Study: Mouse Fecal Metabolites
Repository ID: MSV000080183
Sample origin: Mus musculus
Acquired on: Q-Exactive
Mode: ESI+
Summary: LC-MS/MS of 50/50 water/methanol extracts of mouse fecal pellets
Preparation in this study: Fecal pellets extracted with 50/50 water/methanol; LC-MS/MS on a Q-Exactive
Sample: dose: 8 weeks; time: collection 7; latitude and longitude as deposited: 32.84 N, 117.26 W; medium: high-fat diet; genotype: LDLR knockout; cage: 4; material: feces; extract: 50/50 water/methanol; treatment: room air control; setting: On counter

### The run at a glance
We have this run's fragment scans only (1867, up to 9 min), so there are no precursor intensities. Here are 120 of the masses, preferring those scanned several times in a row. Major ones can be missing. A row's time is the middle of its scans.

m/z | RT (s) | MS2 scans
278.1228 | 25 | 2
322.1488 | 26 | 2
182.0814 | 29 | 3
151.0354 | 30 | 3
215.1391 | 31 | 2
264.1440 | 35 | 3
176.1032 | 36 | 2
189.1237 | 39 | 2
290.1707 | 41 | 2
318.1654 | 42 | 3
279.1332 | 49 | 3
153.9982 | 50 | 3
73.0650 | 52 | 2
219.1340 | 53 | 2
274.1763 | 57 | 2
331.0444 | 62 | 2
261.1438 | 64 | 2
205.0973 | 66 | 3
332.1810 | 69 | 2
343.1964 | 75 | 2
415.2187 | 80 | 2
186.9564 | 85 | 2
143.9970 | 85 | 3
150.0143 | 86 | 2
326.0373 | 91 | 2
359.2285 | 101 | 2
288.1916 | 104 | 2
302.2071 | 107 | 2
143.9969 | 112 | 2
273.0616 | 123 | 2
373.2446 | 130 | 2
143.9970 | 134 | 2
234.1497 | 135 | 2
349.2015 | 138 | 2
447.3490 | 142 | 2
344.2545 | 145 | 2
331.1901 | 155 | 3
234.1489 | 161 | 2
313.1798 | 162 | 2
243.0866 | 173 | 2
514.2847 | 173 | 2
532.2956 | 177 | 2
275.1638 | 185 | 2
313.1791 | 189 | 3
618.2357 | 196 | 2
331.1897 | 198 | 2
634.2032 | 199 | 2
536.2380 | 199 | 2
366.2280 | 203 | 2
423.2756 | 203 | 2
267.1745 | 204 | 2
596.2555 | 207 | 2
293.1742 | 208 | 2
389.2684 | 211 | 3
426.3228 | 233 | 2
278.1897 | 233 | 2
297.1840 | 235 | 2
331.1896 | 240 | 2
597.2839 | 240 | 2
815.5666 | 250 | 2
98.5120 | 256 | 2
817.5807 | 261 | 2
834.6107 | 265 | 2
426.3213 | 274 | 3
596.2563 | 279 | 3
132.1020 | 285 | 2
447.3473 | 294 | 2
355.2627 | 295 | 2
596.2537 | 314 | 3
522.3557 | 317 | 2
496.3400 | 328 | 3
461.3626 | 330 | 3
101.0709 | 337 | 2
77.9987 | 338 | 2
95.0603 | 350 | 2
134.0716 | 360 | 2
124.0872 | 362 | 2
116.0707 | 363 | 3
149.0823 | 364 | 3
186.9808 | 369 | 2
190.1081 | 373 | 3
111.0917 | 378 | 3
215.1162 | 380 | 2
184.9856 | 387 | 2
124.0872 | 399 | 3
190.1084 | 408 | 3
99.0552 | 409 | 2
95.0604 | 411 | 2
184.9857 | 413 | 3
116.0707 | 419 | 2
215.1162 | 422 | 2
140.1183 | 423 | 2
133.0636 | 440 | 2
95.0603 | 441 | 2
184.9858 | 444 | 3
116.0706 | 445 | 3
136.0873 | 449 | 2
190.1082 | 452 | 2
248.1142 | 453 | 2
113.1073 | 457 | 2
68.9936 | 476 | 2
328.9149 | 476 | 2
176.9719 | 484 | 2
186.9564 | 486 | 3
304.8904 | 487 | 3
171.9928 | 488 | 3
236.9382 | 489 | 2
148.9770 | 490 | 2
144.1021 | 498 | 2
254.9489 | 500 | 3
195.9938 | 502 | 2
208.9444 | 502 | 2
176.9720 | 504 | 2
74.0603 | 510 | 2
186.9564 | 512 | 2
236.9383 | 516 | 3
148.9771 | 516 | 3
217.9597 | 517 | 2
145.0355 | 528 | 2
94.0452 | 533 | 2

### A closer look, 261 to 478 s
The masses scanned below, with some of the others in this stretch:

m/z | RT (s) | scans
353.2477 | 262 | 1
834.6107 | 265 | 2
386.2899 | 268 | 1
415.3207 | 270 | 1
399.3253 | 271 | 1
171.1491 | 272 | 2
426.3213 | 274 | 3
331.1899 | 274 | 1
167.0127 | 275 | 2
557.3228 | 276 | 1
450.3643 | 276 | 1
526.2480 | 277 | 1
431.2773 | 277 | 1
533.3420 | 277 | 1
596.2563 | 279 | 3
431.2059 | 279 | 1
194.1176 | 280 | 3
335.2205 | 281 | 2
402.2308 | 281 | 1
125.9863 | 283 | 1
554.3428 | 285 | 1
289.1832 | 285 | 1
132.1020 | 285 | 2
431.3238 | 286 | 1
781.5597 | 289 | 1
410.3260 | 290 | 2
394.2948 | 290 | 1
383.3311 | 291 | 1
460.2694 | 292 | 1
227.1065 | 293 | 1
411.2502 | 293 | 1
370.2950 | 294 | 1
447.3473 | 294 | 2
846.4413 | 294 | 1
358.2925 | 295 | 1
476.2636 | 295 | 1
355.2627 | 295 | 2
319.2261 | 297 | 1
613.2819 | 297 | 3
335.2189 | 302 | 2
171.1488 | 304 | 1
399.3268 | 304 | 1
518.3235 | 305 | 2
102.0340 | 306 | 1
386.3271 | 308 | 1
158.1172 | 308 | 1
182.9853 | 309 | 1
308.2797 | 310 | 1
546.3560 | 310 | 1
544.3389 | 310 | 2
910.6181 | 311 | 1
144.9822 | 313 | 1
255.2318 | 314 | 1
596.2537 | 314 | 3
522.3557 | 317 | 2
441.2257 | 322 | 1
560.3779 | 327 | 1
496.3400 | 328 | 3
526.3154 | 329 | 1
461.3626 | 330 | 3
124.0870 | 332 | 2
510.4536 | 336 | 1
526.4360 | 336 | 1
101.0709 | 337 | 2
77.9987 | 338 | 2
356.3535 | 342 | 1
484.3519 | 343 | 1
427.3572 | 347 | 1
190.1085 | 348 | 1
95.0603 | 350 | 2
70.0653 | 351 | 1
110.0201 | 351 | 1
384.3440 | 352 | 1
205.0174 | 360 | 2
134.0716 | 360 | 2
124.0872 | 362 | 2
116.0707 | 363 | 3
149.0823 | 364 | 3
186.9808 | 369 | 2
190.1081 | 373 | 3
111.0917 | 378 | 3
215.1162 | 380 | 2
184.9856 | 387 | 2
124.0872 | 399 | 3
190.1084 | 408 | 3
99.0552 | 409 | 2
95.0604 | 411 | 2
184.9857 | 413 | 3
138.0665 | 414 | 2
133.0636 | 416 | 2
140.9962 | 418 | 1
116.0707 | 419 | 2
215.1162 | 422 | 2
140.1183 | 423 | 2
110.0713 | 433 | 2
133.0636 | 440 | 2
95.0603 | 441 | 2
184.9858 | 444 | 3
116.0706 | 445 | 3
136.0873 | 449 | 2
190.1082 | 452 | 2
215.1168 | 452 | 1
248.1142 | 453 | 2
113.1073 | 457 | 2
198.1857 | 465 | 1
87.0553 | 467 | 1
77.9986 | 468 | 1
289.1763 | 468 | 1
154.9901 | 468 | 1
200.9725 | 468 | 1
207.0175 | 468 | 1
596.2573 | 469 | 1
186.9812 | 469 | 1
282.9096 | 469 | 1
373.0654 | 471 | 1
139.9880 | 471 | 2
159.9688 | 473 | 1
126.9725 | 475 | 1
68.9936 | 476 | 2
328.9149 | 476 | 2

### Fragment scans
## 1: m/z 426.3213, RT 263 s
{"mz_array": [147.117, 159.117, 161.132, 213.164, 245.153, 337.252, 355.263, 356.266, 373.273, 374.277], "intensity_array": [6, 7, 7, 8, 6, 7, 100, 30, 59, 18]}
[M+NH4]+ of cholic acid (C24H40O5); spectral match. CC(CCC(=O)O)C1CCC2C3C(O)CC4CC(O)CCC4(C)C3CC(O)C12C.
Peaks: 147.117 C11H15+; 159.117 C12H15+; 161.132 C12H17+; 213.164 C16H21+; 337.252 C24H33O+; 355.263 C24H35O2+; 373.273 C24H37O3+ (loss of 2 H2O + NH3)

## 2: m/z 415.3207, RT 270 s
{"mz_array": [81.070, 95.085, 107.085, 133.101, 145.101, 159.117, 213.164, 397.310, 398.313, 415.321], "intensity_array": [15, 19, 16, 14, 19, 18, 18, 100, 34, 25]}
[M+H-2H2O]+ of trihydroxycholestanoic acid (C27H46O5); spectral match. CC(CCCC(C)C1CCC2C3C(O)CC4CC(O)CCC4(C)C3CC(O)C12C)C(=O)O.
Peaks: 95.085 C7H11+; 107.085 C8H11+; 133.101 C10H13+; 145.101 C11H13+; 159.117 C12H15+; 213.164 C16H21+; 397.310 C27H41O2+ (loss of H2O); 415.321 C27H43O3+ (precursor)

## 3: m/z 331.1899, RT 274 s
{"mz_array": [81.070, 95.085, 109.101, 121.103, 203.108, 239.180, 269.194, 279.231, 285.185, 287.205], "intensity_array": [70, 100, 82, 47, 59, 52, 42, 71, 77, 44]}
Neutral losses: CH2O2 to 285.185. Fragments with one fitting formula: 109.101 C8H13+, 95.085 C7H11+, 81.070 C6H9+. Formula: undetermined. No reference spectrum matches.

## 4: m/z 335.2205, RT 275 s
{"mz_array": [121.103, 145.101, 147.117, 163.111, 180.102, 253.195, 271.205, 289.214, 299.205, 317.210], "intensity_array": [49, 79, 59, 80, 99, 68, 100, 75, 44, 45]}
Neutral losses: H2O to 317.210, CH2O2 to 289.214, CH2O2 + H2O to 271.205. Fragments with one fitting formula: 147.117 C11H15+, 145.101 C11H13+. Formula: undetermined. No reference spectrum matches.

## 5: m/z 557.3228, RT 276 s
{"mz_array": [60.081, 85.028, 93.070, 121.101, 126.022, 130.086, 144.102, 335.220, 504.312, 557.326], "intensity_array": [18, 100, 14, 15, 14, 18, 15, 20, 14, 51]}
Fragments with one fitting formula: 121.101 C9H13+, 93.070 C7H9+, 85.028 C4H5O2+, 60.081 C3H10N+. Formula: undetermined. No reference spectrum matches.

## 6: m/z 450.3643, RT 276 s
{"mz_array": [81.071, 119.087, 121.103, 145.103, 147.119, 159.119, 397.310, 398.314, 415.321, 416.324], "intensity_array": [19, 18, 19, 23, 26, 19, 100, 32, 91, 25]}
Fragments with one fitting formula: 81.071 C6H9+. Formula: undetermined. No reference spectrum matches.

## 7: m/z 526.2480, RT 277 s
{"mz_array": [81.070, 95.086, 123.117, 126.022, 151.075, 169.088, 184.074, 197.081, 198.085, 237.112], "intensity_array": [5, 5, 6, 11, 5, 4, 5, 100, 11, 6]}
Fragments with one fitting formula: 123.117 C9H15+, 95.086 C7H11+, 81.070 C6H9+. Formula: undetermined. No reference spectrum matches.

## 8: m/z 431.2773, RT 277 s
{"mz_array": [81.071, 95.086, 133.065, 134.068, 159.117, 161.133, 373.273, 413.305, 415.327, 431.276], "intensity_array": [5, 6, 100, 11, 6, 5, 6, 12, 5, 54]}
This mass peaks at the same time as that of scan 1, and the two masses fit one molecule, C24H40O5, as [M+NH4]+ there and [M+Na]+ here. The ion is then C24H40NaO5+.
Peaks: 81.071 C6H9+; 95.086 C7H11+; 133.065 C9H9O+; 159.117 C12H15+; 161.133 C12H17+; 431.276 C24H40NaO5+ (precursor)

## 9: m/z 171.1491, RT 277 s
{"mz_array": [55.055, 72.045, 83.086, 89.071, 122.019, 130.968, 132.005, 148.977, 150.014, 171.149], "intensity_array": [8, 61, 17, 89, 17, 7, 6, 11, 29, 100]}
Tentatively 3-Cyclohexyl-1,1-dimethylurea, CN(C)C(=O)NC1CCCCC1 (C9H18N2O, [M+H]+). (p = 0.63).
Peaks: 55.055 C4H7+ (loss of C5H12N2O); 72.045 C3H6NO+ (loss of C6H13N); 83.086 C6H11+ (loss of C3H8N2O); 89.071 C3H9N2O+ (loss of C6H10); 171.149 C9H19N2O+ (precursor)
Chance of each structure for C9H18N2O [M+H]+: 3-Cyclohexyl-1,1-dimethylurea, CN(C)C(=O)NC1CCCCC1 63%; not listed 37%

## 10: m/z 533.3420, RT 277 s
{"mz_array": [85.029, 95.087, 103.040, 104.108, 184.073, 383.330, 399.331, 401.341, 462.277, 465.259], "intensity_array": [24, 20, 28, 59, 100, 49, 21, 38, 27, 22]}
Fragments with one fitting formula: 104.108 C5H14NO+, 95.087 C7H11+, 85.029 C4H5O2+. Formula: undetermined. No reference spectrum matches.

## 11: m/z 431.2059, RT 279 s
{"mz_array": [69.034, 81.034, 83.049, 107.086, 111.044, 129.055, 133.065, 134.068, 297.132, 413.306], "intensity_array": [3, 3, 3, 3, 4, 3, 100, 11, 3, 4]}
Likely formula C24H30O7 ([M+H]+, ion C24H31O7+). (p = 0.90).
Peaks: 133.065 C9H9O+

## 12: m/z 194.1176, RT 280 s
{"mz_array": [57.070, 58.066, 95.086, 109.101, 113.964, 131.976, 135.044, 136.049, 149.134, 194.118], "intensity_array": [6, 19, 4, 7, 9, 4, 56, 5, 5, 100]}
Likely formula C11H16NO2 ([M]+, ion C11H16NO2+). (p = 0.78).
Peaks: 57.070 C4H9+ (loss of C7H7NO2); 58.066 C3H8N+ (loss of C8H8O2); 95.086 C7H11+ (loss of C4H5NO2); 109.101 C8H13+ (loss of C3H3NO2); 135.044 C8H7O2+ (loss of C3H9N); 194.118 C11H16NO2+ (precursor)
Chance of each structure for C11H16NO2 [M]+: (4-carboxyphenyl)methyl-trimethylazanium, C[N+](C)(C)Cc1ccc(C(=O)O)cc1 46%; not listed 54%

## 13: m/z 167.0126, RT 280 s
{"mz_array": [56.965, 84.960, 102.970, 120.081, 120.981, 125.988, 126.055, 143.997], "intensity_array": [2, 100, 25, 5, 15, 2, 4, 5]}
Likely inorganic or metal-containing ion. (p = 0.80)

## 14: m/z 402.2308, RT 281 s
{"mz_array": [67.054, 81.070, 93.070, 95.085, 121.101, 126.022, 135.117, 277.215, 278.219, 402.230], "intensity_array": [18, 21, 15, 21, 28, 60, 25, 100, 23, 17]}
A weak lead: FA 18:3;O amide of taurine, C20H35NO5S, [M+H]+. (p = 0.62).
Peaks: 67.054 C5H7+; 81.070 C6H9+; 93.070 C7H9+; 95.085 C7H11+; 121.101 C9H13+; 126.022 C2H8NO3S+; 135.117 C10H15+; 277.215 C18H29O2+ (loss of C2H7NO3S); 402.230 C20H36NO5S+ (precursor)

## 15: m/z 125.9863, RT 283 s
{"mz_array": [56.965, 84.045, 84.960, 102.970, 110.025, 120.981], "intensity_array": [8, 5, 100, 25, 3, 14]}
Probably not a sample metabolite as such: calcium adduct ion, CaC3H4NO2+. (p = 0.65)

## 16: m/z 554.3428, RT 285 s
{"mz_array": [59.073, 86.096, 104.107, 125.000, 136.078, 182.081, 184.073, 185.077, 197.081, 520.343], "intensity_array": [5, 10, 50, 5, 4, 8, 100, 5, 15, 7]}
Likely formula C26H52NO9P ([M+H]+, ion C26H53NO9P+). (p = 0.91).
Peaks: 86.096 C5H12N+; 104.107 C5H14NO+; 125.000 C2H6O4P+; 182.081 C9H12NO3+; 184.073 C5H15NO4P+; 197.081 C10H13O4+
Chance of each structure for C26H52NO9P [M+H]+: CC(=O)OC(COCCCCCCCCCCCCCCCC(=O)O)COP(=O)([O-])OCC[N+](C)(C)C 23%; not listed 77%

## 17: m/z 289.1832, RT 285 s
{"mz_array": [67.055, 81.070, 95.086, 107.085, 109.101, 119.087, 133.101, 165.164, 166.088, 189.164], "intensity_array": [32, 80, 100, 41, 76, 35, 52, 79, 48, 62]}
Fragments with one fitting formula: 165.164 C12H21+, 109.101 C8H13+, 95.086 C7H11+, 81.070 C6H9+, 67.055 C5H7+. Formula candidates: C15H29O3S+, score 0.34. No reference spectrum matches.

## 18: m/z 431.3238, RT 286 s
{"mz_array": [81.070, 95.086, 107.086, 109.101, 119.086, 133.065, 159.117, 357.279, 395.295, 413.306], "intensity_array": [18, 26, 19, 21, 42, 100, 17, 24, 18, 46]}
Fragments with one fitting formula: 159.117 C12H15+, 119.086 C9H11+, 109.101 C8H13+, 107.086 C8H11+, 95.086 C7H11+, 81.070 C6H9+. Formula: undetermined. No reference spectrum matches.

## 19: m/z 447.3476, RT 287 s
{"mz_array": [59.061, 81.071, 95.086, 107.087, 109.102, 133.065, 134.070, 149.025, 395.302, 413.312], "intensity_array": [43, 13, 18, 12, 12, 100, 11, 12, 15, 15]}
Best ion formula, uncertain: C28H47O4+. A better scan would help confirm this. (p = 0.79).
Peaks: 81.071 C6H9+; 95.086 C7H11+; 107.087 C8H11+; 109.102 C8H13+; 133.065 C9H9O+

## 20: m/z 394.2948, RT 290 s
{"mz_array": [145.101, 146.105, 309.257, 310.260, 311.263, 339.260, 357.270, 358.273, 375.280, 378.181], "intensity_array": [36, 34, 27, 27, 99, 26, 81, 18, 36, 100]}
Ion formula C23H40NO4+; adduct and structure open. A better scan would help confirm this.

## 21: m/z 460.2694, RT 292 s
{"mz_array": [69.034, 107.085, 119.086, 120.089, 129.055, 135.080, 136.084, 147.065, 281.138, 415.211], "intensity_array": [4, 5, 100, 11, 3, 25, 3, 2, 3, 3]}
Fragments with one fitting formula: 119.086 C9H11+. Formula: undetermined. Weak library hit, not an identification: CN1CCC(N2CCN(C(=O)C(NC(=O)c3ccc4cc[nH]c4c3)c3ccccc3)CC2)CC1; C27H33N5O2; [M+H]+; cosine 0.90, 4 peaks.

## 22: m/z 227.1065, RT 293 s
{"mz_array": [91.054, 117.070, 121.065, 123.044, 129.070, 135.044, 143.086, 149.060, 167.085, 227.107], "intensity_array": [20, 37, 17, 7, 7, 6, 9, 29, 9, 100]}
Tentatively Pinosylvin methyl ether, COc1cc(O)cc(C=Cc2ccccc2)c1 (C15H14O2, [M+H]+). (p = 0.65).
Peaks: 91.054 C7H7+ (loss of C8H8O2); 117.070 C9H9+ (loss of C6H6O2); 121.065 C8H9O+ (loss of C7H6O); 123.044 C7H7O2+ (loss of C8H8); 129.070 C10H9+ (loss of C5H6O2); 135.044 C8H7O2+ (loss of C7H8); 143.086 C11H11+ (loss of C4H4O2); 149.060 C9H9O2+ (loss of C6H6); 167.085 C13H11+ (loss of C2H4O2); 227.107 C15H15O2+ (precursor)
Chance of each structure for C15H14O2 [M+H]+: Pinosylvin methyl ether, COc1cc(O)cc(C=Cc2ccccc2)c1 65%; C=C1C(OC)=CC(=O)C1C=Cc1ccccc1 4%; 5-methoxy-2-[(E)-2-phenylethenyl]phenol, COc1ccc(C=Cc2ccccc2)c(O)c1 3%; not listed 28%

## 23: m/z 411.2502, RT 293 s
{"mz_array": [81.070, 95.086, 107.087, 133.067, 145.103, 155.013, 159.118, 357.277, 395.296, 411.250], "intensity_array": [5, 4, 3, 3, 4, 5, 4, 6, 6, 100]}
Best ion formula, uncertain: C24H36NaO4+. A better scan would help confirm this.

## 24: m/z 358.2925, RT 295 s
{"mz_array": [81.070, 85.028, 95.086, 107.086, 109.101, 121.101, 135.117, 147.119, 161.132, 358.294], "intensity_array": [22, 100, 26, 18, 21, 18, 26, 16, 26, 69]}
Best ion formula, uncertain: C20H40NO4+. A better scan would help confirm this. (p = 0.69).
Peaks: 81.070 C6H9+; 85.028 C4H5O2+; 95.086 C7H11+; 107.086 C8H11+; 109.101 C8H13+; 121.101 C9H13+; 135.117 C10H15+; 161.132 C12H17+; 358.294 C20H40NO4+ (precursor)

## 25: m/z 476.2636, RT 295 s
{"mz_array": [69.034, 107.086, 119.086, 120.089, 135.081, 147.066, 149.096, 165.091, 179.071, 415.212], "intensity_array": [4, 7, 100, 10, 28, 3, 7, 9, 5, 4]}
Fragments with one fitting formula: 119.086 C9H11+, 107.086 C8H11+. Formula: undetermined. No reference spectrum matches.

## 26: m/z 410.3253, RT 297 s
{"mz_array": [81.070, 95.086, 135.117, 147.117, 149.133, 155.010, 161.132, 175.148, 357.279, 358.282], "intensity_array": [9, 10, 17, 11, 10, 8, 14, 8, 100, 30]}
[M+NH4]+ of C24H40O4; probably Deoxycholic acid, CC(CCC(=O)O)C1CCC2C3CCC4CC(O)CCC4(C)C3CC(O)C12C or a near isomer. (p = 0.83).
Peaks: 81.070 C6H9+; 95.086 C7H11+; 135.117 C10H15+; 147.117 C11H15+; 149.133 C11H17+; 161.132 C12H17+; 175.148 C13H19+; 357.279 C24H37O2+ (loss of 2 H2O + NH3)
Chance of each structure for C24H40O4 [M+NH4]+: Deoxycholic acid, CC(CCC(=O)O)C1CCC2C3CCC4CC(O)CCC4(C)C3CC(O)C12C 41%; Hyodeoxycholic acid, CC(CCC(=O)O)C1CCC2C3CC(O)C4CC(O)CCC4(C)C3CCC12C 8%; ChenoDeoxyCholic acid, CC(CCC(=O)O)C1CCC2C3C(O)CC4CC(O)CCC4(C)C3CCC12C 8%; CC(CCC(=O)O)C1CCC2C3CCC4CC(O)CCC4(C)C3C(O)CC12C 4%; 11beta,12beta-Dihydroxy-5beta-cholan-24-oic Acid, CC(CCC(=O)O)C1CCC2C3CCC4CCCCC4(C)C3C(O)C(O)C12C 4%; not listed 35%

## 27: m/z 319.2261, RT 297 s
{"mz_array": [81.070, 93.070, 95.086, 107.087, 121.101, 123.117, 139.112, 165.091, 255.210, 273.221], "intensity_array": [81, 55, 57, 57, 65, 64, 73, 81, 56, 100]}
Likely formula C20H30O3 ([M+H]+, ion C20H31O3+). (p = 0.71).
Peaks: 81.070 C6H9+; 93.070 C7H9+; 95.086 C7H11+; 107.087 C8H11+; 121.101 C9H13+ (loss of C11H18O3); 123.117 C9H15+ (loss of C11H16O3); 139.112 C9H15O+ (loss of C11H16O2); 165.091 C10H13O2+ (loss of C10H18O); 255.210 C19H27+ (loss of CH2O2 + H2O); 273.221 C19H29O+ (loss of CH2O2)
Chance of each structure: Steviol, C=C1CC23CCC4C(C)(C(=O)O)CCCC4(C)C2CCC1(O)C3 as [M+H]+ 10%; Isosteviol, CC12CCC3C(CCC4C(C)(C(=O)O)CCCC34C)(CC1=O)C2 as [M+H]+ 8%; C=C1CCC2C(C)(C(=O)O)CCCC2(C)C1CCC(=CCO)CO as [M+H-H2O]+ 6%; C=C1CCC2C(C)(C(=O)O)CCCC2(C)C1CCC1=CCOC1 as [M+H]+ 3%; not listed 73%

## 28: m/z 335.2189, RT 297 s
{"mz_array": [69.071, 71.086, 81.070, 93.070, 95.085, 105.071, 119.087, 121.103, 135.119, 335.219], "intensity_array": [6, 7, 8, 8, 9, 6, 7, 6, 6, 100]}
Fragments with one fitting formula: 105.071 C8H9+, 95.085 C7H11+, 93.070 C7H9+, 81.070 C6H9+, 71.086 C5H11+, 69.071 C5H9+. Formula: undetermined. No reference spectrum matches.

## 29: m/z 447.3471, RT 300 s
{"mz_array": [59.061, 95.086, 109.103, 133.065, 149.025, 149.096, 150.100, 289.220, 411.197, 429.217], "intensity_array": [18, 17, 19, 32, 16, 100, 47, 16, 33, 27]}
Best ion formula, uncertain: C28H47O4+. A better scan would help confirm this.

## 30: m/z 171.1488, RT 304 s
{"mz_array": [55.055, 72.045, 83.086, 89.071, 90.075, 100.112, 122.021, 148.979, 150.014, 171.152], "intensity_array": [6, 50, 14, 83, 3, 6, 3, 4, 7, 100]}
Formula candidates: C9H19N2O+, score 0.62. The first would be C9H18N2O as [M+H]+. If C9H19N2O+: fragments: 100.112 C6H14N+, 89.071 C3H9N2O+, 83.086 C6H11+, 72.045 C3H6NO+, 55.055 C4H7+. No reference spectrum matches.

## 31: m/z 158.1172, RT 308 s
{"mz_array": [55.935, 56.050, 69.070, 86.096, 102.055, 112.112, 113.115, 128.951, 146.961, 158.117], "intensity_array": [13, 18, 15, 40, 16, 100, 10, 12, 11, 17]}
Likely formula C8H15NO2 ([M+H]+, ion C8H16NO2+). (p = 0.88).
Peaks: 56.050 C3H6N+ (loss of C5H10O2); 69.070 C5H9+ (loss of C3H7NO2); 86.096 C5H12N+ (loss of C3H4O2); 102.055 C4H8NO2+ (loss of C4H8); 112.112 C7H14N+ (loss of CH2O2); 158.117 C8H16NO2+ (precursor)
Chance of each structure for C8H15NO2 [M+H]+: 2-methyl-4-(2-methylpropyl)-1,3-oxazolidin-5-one, CC(C)CC1NC(C)OC1=O 9%; 2-(ethenylamino)-4-methylpentanoic acid, C=CNC(CC(C)C)C(=O)O 5%; not listed 86%

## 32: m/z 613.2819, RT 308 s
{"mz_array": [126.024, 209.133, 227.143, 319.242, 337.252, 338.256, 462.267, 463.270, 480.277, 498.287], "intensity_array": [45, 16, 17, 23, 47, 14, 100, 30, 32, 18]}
[M+NH4]+ of C26H45NO10S2; a weak lead is 3-Sulfocholyltaurine, CC(CCC(=O)NCCS(=O)(=O)O)C1CCC2C3C(O)CC4CC(OS(=O)(=O)O)CCC4(C)C3CC(O)C12C or something close to it. (p = 0.52).
Peaks: 126.024 C5H6N2S+•; 227.143 C16H19O+; 462.267 C22H40NO9+ (loss of C4H9NOS2); 480.277 C22H42NO10+ (loss of C4H7NS2)
Chance of each structure for C26H45NO10S2 [M+NH4]+: 3-Sulfocholyltaurine, CC(CCC(=O)NCCS(=O)(=O)O)C1CCC2C3C(O)CC4CC(OS(=O)(=O)O)CCC4(C)C3CC(O)C12C 28%; CC(CCC(=O)NCCS(=O)(=O)O)C1CCC2C3C(OS(=O)(=O)O)CC4CC(O)CCC4(C)C3CC(O)C12C 14%; CC(CCC(=O)NCCS(=O)(=O)O)C1CCC2C3C(O)CC4CC(O)CCC4(C)C3CC(OS(=O)(=O)O)C12C (in silico) 3%; not listed 55%

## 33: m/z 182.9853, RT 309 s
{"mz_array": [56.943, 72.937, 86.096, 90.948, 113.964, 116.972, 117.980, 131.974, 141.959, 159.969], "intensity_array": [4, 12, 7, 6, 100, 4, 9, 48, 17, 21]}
Likely inorganic or metal-containing ion. (p = 0.80)

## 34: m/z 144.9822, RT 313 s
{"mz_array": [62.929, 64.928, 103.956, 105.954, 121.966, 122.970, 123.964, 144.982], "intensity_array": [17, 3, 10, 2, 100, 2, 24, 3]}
Likely inorganic or metal-containing ion. (p = 0.80)

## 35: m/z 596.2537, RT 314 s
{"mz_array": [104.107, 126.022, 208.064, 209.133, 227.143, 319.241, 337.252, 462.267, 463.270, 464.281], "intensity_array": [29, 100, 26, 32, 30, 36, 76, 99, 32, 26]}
[M+H]+ of C26H45NO10S2; a weak lead is 3-Sulfocholyltaurine, CC(CCC(=O)NCCS(=O)(=O)O)C1CCC2C3C(O)CC4CC(OS(=O)(=O)O)CCC4(C)C3CC(O)C12C or something close to it. (p = 0.52).
Peaks: 104.107 C5H14NO+; 126.022 C2H8NO3S+; 208.064 C7H14NO4S+; 209.133 C16H17+; 227.143 C16H19O+; 319.241 C24H31+; 337.252 C24H33O+; 462.267 C22H40NO9+ (loss of C4H6OS2)
Chance of each structure for C26H45NO10S2 [M+H]+: 3-Sulfocholyltaurine, CC(CCC(=O)NCCS(=O)(=O)O)C1CCC2C3C(O)CC4CC(OS(=O)(=O)O)CCC4(C)C3CC(O)C12C 40%; CC(CCC(=O)NCCS(=O)(=O)O)C1CCC2C3C(OS(=O)(=O)O)CC4CC(O)CCC4(C)C3CC(O)C12C 13%; CC(CCC(=O)NCCS(=O)(=O)O)C1CCC2C3C(OS(=O)(=O)O)C(O)C4CC(O)CCC4(C)C3CCC12C 6%; not listed 41%

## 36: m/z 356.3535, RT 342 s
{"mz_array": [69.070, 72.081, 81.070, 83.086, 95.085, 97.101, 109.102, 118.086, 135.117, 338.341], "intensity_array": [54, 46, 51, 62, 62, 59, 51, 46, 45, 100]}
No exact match. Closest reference: FA 22:1 amide ([M+H]+ 338.3417), shifted by +18.0106 (+H2O). That gives C22H46NO2+. The scaffold is a hypothesis.
Peaks: 69.070 C5H9+; 81.070 C6H9+; 83.086 C6H11+; 95.085 C7H11+; 97.101 C7H13+; 118.086 C5H12NO2+; 135.117 C10H15+; 338.341 C22H44NO+ (loss of H2O)

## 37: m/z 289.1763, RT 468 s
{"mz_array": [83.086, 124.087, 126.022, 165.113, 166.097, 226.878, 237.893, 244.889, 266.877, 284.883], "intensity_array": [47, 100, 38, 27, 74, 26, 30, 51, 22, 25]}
Best ion formula, uncertain: C14H21N6O+. A better scan would help confirm this. Much of the strong signal is not assigned to this ion.

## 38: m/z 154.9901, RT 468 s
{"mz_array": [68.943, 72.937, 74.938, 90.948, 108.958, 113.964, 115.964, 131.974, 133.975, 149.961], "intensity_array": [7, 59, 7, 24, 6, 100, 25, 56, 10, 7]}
Likely inorganic or metal-containing ion. (p = 0.80)

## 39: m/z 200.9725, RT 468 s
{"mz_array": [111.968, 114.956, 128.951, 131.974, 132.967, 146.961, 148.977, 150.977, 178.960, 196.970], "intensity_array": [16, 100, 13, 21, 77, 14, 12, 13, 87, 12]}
Likely inorganic or metal-containing ion. (p = 0.80)

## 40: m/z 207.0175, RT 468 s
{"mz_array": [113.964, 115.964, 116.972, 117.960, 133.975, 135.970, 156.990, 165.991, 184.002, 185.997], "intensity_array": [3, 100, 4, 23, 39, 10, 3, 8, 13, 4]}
Likely inorganic or metal-containing ion. (p = 0.80)

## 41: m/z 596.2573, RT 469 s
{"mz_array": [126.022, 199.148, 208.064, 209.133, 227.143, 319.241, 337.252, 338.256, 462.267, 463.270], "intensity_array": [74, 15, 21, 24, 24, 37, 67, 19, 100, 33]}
[M+H]+ of C26H45NO10S2; a weak lead is 3-Sulfocholyltaurine, CC(CCC(=O)NCCS(=O)(=O)O)C1CCC2C3C(O)CC4CC(OS(=O)(=O)O)CCC4(C)C3CC(O)C12C or something close to it. (p = 0.52). Likely class: Steroids and steroid derivatives.
Peaks: 126.022 C2H8NO3S+; 199.148 C15H19+; 208.064 C7H14NO4S+; 209.133 C16H17+; 227.143 C16H19O+; 319.241 C24H31+; 337.252 C24H33O+
Chance of each structure for C26H45NO10S2 [M+H]+: 3-Sulfocholyltaurine, CC(CCC(=O)NCCS(=O)(=O)O)C1CCC2C3C(O)CC4CC(OS(=O)(=O)O)CCC4(C)C3CC(O)C12C 40%; CC(CCC(=O)NCCS(=O)(=O)O)C1CCC2C3C(OS(=O)(=O)O)CC4CC(O)CCC4(C)C3CC(O)C12C 13%; CC(CCC(=O)NCCS(=O)(=O)O)C1CCC2C3C(OS(=O)(=O)O)C(O)C4CC(O)CCC4(C)C3CCC12C 6%; not listed 41%

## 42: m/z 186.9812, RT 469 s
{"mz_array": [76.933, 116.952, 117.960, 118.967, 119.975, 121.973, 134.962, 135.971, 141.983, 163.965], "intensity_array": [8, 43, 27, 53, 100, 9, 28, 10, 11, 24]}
Likely inorganic or metal-containing ion. (p = 0.80)

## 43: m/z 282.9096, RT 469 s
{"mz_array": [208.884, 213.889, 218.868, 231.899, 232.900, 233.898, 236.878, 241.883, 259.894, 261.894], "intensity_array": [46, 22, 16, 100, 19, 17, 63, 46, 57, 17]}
Likely inorganic or metal-containing ion. (p = 0.80)

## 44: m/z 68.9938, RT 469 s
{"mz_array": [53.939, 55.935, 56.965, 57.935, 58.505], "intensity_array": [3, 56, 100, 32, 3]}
Likely inorganic or metal-containing ion. (p = 0.80)

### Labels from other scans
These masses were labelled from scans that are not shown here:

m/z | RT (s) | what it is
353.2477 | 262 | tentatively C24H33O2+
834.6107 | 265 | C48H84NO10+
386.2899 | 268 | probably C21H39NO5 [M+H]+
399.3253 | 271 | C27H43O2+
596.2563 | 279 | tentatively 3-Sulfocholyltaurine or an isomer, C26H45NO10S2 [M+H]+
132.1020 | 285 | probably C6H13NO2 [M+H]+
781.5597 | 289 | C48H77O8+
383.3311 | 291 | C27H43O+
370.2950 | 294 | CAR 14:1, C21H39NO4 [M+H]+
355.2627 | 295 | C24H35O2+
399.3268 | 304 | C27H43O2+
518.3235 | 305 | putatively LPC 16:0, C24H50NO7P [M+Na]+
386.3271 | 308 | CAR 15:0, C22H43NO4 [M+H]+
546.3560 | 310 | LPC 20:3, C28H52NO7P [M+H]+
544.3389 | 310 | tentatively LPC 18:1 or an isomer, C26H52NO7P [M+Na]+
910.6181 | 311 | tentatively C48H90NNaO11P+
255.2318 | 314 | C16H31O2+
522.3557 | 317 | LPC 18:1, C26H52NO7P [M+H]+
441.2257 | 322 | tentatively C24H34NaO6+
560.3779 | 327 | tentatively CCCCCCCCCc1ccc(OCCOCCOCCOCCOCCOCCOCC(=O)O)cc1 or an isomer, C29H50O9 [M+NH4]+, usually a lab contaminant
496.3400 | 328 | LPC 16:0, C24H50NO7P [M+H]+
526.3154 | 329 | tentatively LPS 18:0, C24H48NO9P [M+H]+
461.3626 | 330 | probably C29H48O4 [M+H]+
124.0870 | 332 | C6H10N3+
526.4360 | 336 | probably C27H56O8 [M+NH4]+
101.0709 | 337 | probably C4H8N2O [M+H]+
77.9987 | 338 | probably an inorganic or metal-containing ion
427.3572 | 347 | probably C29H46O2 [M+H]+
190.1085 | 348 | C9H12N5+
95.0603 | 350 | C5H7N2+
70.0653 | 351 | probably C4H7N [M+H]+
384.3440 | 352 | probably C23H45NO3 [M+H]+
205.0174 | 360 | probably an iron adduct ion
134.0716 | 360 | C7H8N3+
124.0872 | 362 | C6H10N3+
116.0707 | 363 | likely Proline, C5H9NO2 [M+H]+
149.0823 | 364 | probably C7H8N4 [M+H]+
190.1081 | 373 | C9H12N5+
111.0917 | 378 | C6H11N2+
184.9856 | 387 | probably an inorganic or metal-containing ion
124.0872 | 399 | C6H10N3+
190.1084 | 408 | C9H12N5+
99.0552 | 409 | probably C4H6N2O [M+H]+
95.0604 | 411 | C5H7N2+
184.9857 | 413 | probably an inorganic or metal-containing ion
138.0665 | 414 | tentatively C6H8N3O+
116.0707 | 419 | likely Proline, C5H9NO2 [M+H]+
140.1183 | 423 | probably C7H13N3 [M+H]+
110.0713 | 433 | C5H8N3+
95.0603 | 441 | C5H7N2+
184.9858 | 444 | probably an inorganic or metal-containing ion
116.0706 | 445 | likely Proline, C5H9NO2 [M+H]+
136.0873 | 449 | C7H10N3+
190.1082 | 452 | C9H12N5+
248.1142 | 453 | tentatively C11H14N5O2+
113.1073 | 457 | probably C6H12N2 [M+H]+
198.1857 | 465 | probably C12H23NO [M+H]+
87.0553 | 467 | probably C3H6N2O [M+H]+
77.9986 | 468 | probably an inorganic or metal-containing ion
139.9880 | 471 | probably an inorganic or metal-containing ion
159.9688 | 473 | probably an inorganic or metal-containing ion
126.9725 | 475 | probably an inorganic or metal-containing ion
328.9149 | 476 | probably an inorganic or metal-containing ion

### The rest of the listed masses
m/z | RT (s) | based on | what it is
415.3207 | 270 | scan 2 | putatively trihydroxycholestanoic acid, C27H46O5 [M+H-2H2O]+
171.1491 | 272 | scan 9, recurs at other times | tentatively 3-Cyclohexyl-1,1-dimethylurea, C9H18N2O [M+H]+ (perhaps background, or a peak's tail)
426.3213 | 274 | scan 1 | putatively cholic acid, C24H40O5 [M+NH4]+
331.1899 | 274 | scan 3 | no label
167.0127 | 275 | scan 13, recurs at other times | probably an inorganic or metal-containing ion (perhaps background, or a peak's tail)
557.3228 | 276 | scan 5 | no label
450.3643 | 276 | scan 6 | no label
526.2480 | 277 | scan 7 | no label
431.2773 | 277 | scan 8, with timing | probably [M+Na]+ of the molecule that gives 426.3213 (putatively cholic acid)
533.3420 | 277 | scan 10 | no label
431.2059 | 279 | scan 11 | probably C24H30O7 [M+H]+
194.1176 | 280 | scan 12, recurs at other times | probably C11H16NO2 [M]+ (perhaps background, or a peak's tail)
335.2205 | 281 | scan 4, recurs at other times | no label (perhaps background, or a peak's tail)
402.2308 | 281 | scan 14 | tentatively FA 18:3;O amide of taurine, C20H35NO5S [M+H]+
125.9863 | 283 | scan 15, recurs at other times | probably a calcium adduct ion (perhaps background, or a peak's tail)
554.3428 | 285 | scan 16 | probably C26H52NO9P [M+H]+
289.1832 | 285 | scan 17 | no label
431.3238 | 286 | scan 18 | no label
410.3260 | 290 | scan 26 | likely Deoxycholic acid or an isomer, C24H40O4 [M+NH4]+
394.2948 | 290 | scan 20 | probably C23H40NO4+
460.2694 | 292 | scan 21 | no label
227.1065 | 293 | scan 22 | tentatively Pinosylvin methyl ether, C15H14O2 [M+H]+
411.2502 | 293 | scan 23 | tentatively C24H36NaO4+
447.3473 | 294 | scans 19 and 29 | tentatively C28H47O4+
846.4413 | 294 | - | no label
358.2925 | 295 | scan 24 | tentatively C20H40NO4+
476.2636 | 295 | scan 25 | no label
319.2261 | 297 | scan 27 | probably C20H30O3 [M+H]+
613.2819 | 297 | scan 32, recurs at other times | tentatively 3-Sulfocholyltaurine or an isomer, C26H45NO10S2 [M+NH4]+ (perhaps background, or a peak's tail)
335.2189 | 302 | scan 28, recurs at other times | no label (perhaps background, or a peak's tail)
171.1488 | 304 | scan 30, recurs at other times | no label (perhaps background, or a peak's tail)
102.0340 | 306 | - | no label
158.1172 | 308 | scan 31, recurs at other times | probably C8H15NO2 [M+H]+ (perhaps background, or a peak's tail)
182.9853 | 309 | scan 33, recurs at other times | probably an inorganic or metal-containing ion (perhaps background, or a peak's tail)
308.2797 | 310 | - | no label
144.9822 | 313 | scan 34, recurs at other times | probably an inorganic or metal-containing ion (perhaps background, or a peak's tail)
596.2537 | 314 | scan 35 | tentatively 3-Sulfocholyltaurine or an isomer, C26H45NO10S2 [M+H]+
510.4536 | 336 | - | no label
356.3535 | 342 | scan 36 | C22H46NO2+
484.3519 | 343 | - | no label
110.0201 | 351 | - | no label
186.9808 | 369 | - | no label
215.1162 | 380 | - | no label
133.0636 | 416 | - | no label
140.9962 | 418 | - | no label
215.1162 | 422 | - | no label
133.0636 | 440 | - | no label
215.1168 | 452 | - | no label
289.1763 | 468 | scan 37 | tentatively C14H21N6O+ (the spectrum may be mixed)
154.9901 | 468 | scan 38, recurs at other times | probably an inorganic or metal-containing ion (perhaps background, or a peak's tail)
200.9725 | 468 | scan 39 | probably an inorganic or metal-containing ion
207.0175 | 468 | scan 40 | probably an inorganic or metal-containing ion
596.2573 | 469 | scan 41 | tentatively 3-Sulfocholyltaurine or an isomer, C26H45NO10S2 [M+H]+
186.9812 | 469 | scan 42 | probably an inorganic or metal-containing ion
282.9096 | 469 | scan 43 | probably an inorganic or metal-containing ion
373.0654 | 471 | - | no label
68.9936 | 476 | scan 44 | probably an inorganic or metal-containing ion

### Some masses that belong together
- At 274 s, 2 masses probably come from one molecule, putatively cholic acid (C24H40O5): 426.3213 [M+NH4]+ and 431.2773 [M+Na]+.